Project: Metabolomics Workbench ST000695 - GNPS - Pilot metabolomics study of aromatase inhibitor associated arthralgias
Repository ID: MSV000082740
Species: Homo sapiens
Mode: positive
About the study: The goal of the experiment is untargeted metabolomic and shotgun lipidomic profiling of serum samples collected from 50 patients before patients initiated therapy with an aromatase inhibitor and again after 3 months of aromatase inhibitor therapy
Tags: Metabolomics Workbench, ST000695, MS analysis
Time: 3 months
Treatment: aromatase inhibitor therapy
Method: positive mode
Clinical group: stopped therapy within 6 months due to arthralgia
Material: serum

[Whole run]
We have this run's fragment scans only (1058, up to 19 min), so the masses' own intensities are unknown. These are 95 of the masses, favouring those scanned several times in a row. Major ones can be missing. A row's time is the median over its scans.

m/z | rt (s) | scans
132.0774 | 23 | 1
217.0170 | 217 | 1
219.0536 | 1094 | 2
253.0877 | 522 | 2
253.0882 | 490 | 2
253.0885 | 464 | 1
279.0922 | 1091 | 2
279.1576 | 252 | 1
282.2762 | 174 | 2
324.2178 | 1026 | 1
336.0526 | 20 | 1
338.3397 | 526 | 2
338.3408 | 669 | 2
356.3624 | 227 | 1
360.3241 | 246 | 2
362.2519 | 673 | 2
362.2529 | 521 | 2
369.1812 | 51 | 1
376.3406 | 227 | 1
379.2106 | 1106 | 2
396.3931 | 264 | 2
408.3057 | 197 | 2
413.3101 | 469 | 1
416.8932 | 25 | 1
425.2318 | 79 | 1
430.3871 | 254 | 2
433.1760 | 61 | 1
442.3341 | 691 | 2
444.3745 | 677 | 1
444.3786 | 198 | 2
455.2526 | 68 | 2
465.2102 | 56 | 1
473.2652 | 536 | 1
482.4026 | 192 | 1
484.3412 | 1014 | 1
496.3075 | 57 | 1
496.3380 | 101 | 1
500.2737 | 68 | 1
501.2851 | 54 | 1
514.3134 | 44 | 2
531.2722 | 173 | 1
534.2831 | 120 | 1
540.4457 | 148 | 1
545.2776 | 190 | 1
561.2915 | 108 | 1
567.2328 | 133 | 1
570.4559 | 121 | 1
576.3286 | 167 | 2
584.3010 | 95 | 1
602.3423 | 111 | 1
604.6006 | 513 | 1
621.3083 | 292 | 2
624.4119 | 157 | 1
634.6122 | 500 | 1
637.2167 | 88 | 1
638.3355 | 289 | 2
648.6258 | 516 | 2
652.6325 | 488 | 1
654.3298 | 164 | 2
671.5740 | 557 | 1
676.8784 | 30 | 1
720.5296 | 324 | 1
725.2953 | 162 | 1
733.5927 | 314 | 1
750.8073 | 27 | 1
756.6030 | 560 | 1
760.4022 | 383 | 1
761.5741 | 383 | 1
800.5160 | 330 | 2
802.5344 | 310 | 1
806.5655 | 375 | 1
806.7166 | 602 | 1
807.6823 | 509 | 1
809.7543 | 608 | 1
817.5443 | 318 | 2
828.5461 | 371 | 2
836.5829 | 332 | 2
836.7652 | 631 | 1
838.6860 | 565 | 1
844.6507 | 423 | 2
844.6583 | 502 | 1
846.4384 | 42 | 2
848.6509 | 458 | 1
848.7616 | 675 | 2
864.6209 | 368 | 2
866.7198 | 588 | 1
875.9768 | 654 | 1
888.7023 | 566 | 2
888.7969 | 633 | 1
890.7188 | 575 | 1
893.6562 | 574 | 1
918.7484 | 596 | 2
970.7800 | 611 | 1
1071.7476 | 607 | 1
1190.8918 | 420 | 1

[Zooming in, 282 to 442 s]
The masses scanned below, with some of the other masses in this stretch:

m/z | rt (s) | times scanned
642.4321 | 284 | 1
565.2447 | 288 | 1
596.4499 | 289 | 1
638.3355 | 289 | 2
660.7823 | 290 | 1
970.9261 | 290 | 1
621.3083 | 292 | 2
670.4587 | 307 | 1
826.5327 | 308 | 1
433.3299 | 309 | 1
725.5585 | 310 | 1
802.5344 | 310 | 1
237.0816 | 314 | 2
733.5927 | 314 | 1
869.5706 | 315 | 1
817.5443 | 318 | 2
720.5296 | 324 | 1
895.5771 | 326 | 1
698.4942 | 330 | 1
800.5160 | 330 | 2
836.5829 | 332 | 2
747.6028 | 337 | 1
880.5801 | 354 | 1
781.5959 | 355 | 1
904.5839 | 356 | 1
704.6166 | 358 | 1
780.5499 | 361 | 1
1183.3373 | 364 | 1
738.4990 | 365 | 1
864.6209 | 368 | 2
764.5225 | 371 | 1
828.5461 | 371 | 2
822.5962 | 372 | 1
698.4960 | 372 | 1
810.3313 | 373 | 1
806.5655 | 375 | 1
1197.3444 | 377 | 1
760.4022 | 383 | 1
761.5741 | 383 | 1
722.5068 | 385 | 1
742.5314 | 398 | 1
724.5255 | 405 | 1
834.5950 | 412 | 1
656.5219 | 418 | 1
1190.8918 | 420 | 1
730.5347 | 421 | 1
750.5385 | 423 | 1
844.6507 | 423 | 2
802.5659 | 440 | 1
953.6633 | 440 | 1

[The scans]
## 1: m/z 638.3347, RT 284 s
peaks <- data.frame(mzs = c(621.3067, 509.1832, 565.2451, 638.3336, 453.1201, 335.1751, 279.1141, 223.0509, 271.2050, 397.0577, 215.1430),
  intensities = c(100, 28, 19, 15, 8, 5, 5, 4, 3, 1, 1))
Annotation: Best ion formula, uncertain: C33H54NO7P2+. (p = 0.59).
Annotated peaks: 453.1201 C21H27O7P2+; 509.1832 C25H35O7P2+; 565.2451 C29H43O7P2+ loss of C4H11N; 621.3067 C33H51O7P2+ loss of NH3; 638.3336 C33H54NO7P2+ (precursor)
Chance of each structure for C33H50O7P2 [M+NH4]+: 39% CC(C)(C)c1ccc(OP2OCC3(CO2)COP(=O)(Oc2ccc(C(C)(C)C)cc2C(C)(C)C)OC3)c(C(C)(C)C)c1; 61% none of these

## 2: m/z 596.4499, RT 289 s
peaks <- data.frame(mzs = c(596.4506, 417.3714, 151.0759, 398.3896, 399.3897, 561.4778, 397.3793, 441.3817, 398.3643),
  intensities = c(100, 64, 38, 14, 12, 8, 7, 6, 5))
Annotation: Ion C34H62NO7+, likely [M+NH4]+ of C34H58O7; structure open. (p = 0.93).
Annotated peaks: 151.0759 C9H11O2+; 398.3643 C24H48NO3+; 398.3896 C29H50+•; 417.3714 C28H49O2+; 596.4506 C34H62NO7+ (precursor)
Chance of each structure for C34H58O7 [M+NH4]+: 8% Cc1c(OC2OC(CO)C(O)C(O)C2O)cc2c(c1C)OC(C)(CCCC(C)CCCC(C)CCCC(C)C)CC2 (in silico); 5% Cc1c(C)c2c(c(C3OC(CO)C(O)C(O)C3O)c1O)CCC(C)(CCCC(C)CCCC(C)CCCC(C)C)O2; 87% none of these

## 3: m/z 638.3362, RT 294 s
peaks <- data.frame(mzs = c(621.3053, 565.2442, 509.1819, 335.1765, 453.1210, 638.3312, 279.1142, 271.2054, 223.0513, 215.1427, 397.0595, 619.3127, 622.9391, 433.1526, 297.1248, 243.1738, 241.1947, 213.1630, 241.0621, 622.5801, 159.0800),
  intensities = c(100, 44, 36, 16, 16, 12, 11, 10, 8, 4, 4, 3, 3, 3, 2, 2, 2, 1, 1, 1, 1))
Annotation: Best ion formula, uncertain: C33H54NO7P2+. (p = 0.59).
Annotated peaks: 223.0513 C11H12O3P+; 271.2054 C19H27O+; 279.1142 C15H20O3P+; 453.1210 C21H27O7P2+; 509.1819 C25H35O7P2+; 565.2442 C29H43O7P2+ loss of C4H11N; 638.3312 C33H54NO7P2+ (precursor)
Chance of each structure for C33H50O7P2 [M+NH4]+: 39% CC(C)(C)c1ccc(OP2OCC3(CO2)COP(=O)(Oc2ccc(C(C)(C)C)cc2C(C)(C)C)OC3)c(C(C)(C)C)c1; 61% none of these

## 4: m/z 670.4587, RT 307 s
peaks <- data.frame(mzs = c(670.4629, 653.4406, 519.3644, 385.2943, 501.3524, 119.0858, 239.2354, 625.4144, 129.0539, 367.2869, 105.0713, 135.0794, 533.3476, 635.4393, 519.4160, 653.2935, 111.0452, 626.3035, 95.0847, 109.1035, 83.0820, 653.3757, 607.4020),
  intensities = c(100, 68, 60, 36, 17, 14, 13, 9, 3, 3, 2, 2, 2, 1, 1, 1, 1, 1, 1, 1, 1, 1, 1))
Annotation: Best ion formula, uncertain: C40H64NO7+. (p = 0.62).
Annotated peaks: 119.0858 C9H11+; 129.0539 C6H9O3+; 239.2354 C16H31O+; 385.2943 C22H41O5+; 519.3644 C31H51O6+; 625.4144 C38H57O7+ loss of C2H7N; 653.4406 C40H61O7+ loss of NH3; 670.4629 C40H64NO7+ (precursor)

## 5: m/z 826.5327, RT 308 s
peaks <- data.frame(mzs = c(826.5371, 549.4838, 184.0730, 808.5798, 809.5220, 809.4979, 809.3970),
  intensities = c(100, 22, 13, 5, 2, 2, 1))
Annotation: The ion is C41H81NO13P+. (p = 1.00).
Annotated peaks: 184.0730 C5H15NO4P+; 549.4838 C35H65O4+; 809.5220 C41H78O13P+ loss of NH3; 826.5371 C41H81NO13P+ (precursor)

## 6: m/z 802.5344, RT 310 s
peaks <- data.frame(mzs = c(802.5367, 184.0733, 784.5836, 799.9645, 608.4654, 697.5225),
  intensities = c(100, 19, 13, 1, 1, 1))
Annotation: phosphatidylcholine; PC 38:8; C46H76NO8P; [M+H]+. Sum composition; the individual chains are not resolved.
Annotated peaks: 184.0733 C5H15NO4P+; 802.5367 C46H77NO8P+ (precursor)

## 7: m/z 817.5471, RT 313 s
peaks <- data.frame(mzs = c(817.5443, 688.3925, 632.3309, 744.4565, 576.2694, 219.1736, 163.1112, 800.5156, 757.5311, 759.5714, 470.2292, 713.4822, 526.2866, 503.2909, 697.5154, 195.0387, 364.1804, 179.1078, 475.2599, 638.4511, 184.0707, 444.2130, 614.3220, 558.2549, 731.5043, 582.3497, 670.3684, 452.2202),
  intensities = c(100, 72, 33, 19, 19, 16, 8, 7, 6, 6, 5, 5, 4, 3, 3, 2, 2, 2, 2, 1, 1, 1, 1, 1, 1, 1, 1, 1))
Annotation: Best ion formula, uncertain: C48H73N4O7+. This scan alone may not settle the call. (p = 0.67).
Annotated peaks: 163.1112 C11H15O+; 219.1736 C15H23O+; 503.2909 C31H39N2O4+; 576.2694 C32H38N3O7+; 632.3309 C36H46N3O7+; 688.3925 C40H54N3O7+; 744.4565 C44H62N3O7+ loss of C4H11N; 757.5311 C46H69N4O5+ loss of C2H4O2; 800.5156 C48H70N3O7+ loss of NH3; 817.5443 C48H73N4O7+ (precursor)

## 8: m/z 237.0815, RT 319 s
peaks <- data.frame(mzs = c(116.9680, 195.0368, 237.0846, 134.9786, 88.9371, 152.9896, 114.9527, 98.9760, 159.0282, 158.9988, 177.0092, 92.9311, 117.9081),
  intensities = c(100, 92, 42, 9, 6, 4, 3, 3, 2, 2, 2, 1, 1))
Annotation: Likely inorganic or metal-containing ion. (p = 0.93)

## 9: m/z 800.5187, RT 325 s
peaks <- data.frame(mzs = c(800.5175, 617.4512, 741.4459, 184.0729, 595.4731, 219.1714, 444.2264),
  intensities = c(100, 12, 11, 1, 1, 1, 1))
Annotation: Tentatively the lipid PC 36:6 (C44H76NO8P, [M+Na]+). (p = 0.60).
Annotated peaks: 219.1714 C13H24NaO+; 444.2264 C23H36NNaO4P+; 741.4459 C41H67NaO8P+ loss of C3H9N; 800.5175 C44H76NNaO8P+ (precursor)

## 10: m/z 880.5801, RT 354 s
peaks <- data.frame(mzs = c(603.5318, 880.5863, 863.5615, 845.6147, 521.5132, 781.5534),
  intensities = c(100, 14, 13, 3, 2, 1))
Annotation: Ion C45H87NO13P+, likely [M+NH4]+ of C45H83O13P; structure open. (p = 0.99). Class: Glycerophospholipids.
Annotated peaks: 603.5318 C39H71O4+; 863.5615 C45H84O13P+ loss of NH3; 880.5863 C45H87NO13P+ (precursor)

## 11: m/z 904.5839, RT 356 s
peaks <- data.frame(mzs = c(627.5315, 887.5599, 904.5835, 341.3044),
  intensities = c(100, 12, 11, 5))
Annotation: Ion C47H87NO13P+, likely [M+NH4]+ of C47H83O13P; structure open. (p = 0.99). Class: Glycerophospholipids.
Annotated peaks: 341.3044 C21H41O3+; 627.5315 C41H71O4+; 887.5599 C47H84O13P+ loss of NH3; 904.5835 C47H87NO13P+ (precursor)

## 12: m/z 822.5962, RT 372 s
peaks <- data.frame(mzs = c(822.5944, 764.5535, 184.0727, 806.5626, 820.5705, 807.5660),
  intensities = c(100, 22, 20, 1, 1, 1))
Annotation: Level 4: C47H85NO8P+.
Annotated peaks: 184.0727 C5H15NO4P+; 764.5535 C44H79NO7P+ loss of C3H6O; 822.5944 C47H85NO8P+ (precursor)

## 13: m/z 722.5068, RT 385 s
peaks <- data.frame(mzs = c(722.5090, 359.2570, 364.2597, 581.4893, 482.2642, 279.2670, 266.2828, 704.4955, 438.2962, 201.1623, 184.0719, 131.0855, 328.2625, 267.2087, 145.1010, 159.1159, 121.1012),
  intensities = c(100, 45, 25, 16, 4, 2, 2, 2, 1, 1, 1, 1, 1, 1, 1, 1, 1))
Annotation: Ion C41H73NO7P+, likely [M+H]+ of C41H72NO7P; structure open. (p = 1.00). Class: Glycerophospholipids.
Annotated peaks: 266.2828 C18H36N+; 279.2670 C19H35O+; 359.2570 C23H35O3+; 364.2597 C18H39NO4P+; 482.2642 C25H41NO6P+; 722.5090 C41H73NO7P+ (precursor)

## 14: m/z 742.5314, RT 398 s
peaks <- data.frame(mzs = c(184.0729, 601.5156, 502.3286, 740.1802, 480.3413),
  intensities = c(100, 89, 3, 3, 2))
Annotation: The ion is C41H77NO8P+. (p = 0.98).
Annotated peaks: 184.0729 C5H15NO4P+; 601.5156 C39H69O4+

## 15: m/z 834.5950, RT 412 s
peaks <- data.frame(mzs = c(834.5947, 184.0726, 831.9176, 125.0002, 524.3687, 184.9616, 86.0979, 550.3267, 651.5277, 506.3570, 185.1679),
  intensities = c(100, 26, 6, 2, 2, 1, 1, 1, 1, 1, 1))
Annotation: phosphatidylcholine; PC 40:6; C48H84NO8P; [M+H]+. Only the total of carbons and double bonds is known.
Annotated peaks: 125.0002 C2H6O4P+; 184.0726 C5H15NO4P+; 524.3687 C26H55NO7P+; 834.5947 C48H85NO8P+ (precursor)

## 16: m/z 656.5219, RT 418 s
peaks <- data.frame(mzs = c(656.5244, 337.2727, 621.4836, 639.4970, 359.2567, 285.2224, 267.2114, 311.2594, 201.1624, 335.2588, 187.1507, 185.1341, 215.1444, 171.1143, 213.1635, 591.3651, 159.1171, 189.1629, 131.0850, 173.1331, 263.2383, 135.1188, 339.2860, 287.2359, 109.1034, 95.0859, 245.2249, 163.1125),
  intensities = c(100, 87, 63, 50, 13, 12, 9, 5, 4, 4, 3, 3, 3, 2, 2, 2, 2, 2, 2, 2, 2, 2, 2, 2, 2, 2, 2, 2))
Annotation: [M+NH4]+ of DG 18:2_20:5, C41H66O5 (rule-based lipid annotation).
Annotated peaks: 201.1624 C15H21+; 267.2114 C20H27+; 285.2224 C20H29O+; 311.2594 C19H35O3+; 335.2588 C21H35O3+; 337.2727 C21H37O3+; 359.2567 C23H35O3+; 621.4836 C41H65O4+ loss of H2O + NH3; 639.4970 C41H67O5+ loss of NH3; 656.5244 C41H70NO5+ (precursor)

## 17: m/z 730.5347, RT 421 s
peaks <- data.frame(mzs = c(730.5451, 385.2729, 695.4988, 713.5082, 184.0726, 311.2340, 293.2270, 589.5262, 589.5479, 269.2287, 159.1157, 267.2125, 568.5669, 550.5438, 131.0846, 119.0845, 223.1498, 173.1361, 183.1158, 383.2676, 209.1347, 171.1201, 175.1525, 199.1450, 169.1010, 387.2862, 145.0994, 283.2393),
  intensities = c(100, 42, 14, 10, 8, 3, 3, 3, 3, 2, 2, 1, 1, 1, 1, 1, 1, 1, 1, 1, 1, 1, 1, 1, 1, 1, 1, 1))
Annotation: Lipid: DG 22:6_22:6 (C47H68O5, [M+NH4]+).
Annotated peaks: 293.2270 C22H29+; 385.2729 C25H37O3+; 695.4988 C47H67O4+ loss of H2O + NH3; 730.5451 C47H72NO5+ (precursor)

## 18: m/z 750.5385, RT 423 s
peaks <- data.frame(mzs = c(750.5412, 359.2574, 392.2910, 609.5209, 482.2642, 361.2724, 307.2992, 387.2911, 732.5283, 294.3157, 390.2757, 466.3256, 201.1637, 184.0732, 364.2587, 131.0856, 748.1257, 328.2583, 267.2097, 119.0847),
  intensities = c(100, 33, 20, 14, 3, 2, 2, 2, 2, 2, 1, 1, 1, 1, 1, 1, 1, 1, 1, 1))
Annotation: [M+H]+ of PE O-38:6, C43H76NO7P. (p = 0.97).
Annotated peaks: 294.3157 C20H40N+; 307.2992 C21H39O+; 359.2574 C23H35O3+; 361.2724 C23H37O3+; 387.2911 C25H39O3+; 392.2910 C20H43NO4P+; 482.2642 C25H41NO6P+; 732.5283 C43H75NO6P+ loss of H2O; 750.5412 C43H77NO7P+ (precursor)

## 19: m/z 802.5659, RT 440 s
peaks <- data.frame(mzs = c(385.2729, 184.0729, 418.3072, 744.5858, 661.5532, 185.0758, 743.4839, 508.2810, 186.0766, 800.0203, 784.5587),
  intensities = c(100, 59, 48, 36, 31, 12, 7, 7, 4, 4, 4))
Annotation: The ion is C47H81NO7P+. (p = 0.99). Class: Glycerophospholipids.
Annotated peaks: 184.0729 C5H15NO4P+; 418.3072 C22H45NO4P+; 508.2810 C27H43NO6P+

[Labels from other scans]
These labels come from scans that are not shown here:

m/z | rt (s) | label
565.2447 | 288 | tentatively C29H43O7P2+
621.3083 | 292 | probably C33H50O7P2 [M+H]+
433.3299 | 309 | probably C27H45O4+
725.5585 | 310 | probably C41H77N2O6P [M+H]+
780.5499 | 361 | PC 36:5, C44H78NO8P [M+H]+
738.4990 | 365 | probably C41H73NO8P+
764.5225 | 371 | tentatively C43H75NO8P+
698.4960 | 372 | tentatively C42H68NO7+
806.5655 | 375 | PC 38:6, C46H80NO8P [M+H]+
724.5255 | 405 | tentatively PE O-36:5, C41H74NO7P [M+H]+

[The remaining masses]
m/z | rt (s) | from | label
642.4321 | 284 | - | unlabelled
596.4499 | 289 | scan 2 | probably C34H58O7 [M+NH4]+
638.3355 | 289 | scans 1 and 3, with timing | probably [M+NH4]+ of the molecule that gives 621.3083 (C33H50O7P2)
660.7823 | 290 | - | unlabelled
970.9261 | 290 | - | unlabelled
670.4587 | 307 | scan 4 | tentatively C40H64NO7+
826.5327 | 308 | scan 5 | C41H81NO13P+
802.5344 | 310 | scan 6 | PC 38:8, C46H76NO8P [M+H]+
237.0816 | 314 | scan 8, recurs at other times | probably an inorganic or metal-containing ion (perhaps background, or a peak's tail)
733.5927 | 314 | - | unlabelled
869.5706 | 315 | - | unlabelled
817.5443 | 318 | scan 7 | tentatively C48H73N4O7+
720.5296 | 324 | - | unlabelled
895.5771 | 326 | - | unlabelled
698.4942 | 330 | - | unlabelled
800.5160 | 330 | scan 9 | tentatively PC 36:6, C44H76NO8P [M+Na]+
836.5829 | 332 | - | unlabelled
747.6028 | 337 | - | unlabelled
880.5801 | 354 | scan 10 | probably C45H83O13P [M+NH4]+
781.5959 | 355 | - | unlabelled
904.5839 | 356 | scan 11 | probably C47H83O13P [M+NH4]+
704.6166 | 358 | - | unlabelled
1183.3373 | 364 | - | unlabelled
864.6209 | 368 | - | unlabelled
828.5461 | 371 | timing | probably [M+Na]+ of the molecule that gives 806.5655 (PC 38:6)
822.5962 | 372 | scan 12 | C47H85NO8P+
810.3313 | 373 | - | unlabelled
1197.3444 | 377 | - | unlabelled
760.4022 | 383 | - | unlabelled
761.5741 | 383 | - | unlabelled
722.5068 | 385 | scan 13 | probably C41H72NO7P [M+H]+
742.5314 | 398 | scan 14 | C41H77NO8P+
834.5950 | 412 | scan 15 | PC 40:6, C48H84NO8P [M+H]+
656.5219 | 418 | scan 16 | DG 18:2_20:5, C41H66O5 [M+NH4]+
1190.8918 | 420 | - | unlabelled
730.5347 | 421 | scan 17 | DG 22:6_22:6, C47H68O5 [M+NH4]+
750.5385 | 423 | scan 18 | PE O-38:6, C43H76NO7P [M+H]+
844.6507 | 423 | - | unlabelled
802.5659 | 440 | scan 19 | C47H81NO7P+
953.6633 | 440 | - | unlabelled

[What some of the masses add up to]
- At 292 s, 2 masses probably come from one molecule, C33H50O7P2: 621.3083 [M+H]+ and 638.3355 [M+NH4]+.
- At 375 s, 2 masses probably come from one molecule, PC 38:6 (C46H80NO8P): 806.5655 [M+H]+ and 828.5461 [M+Na]+.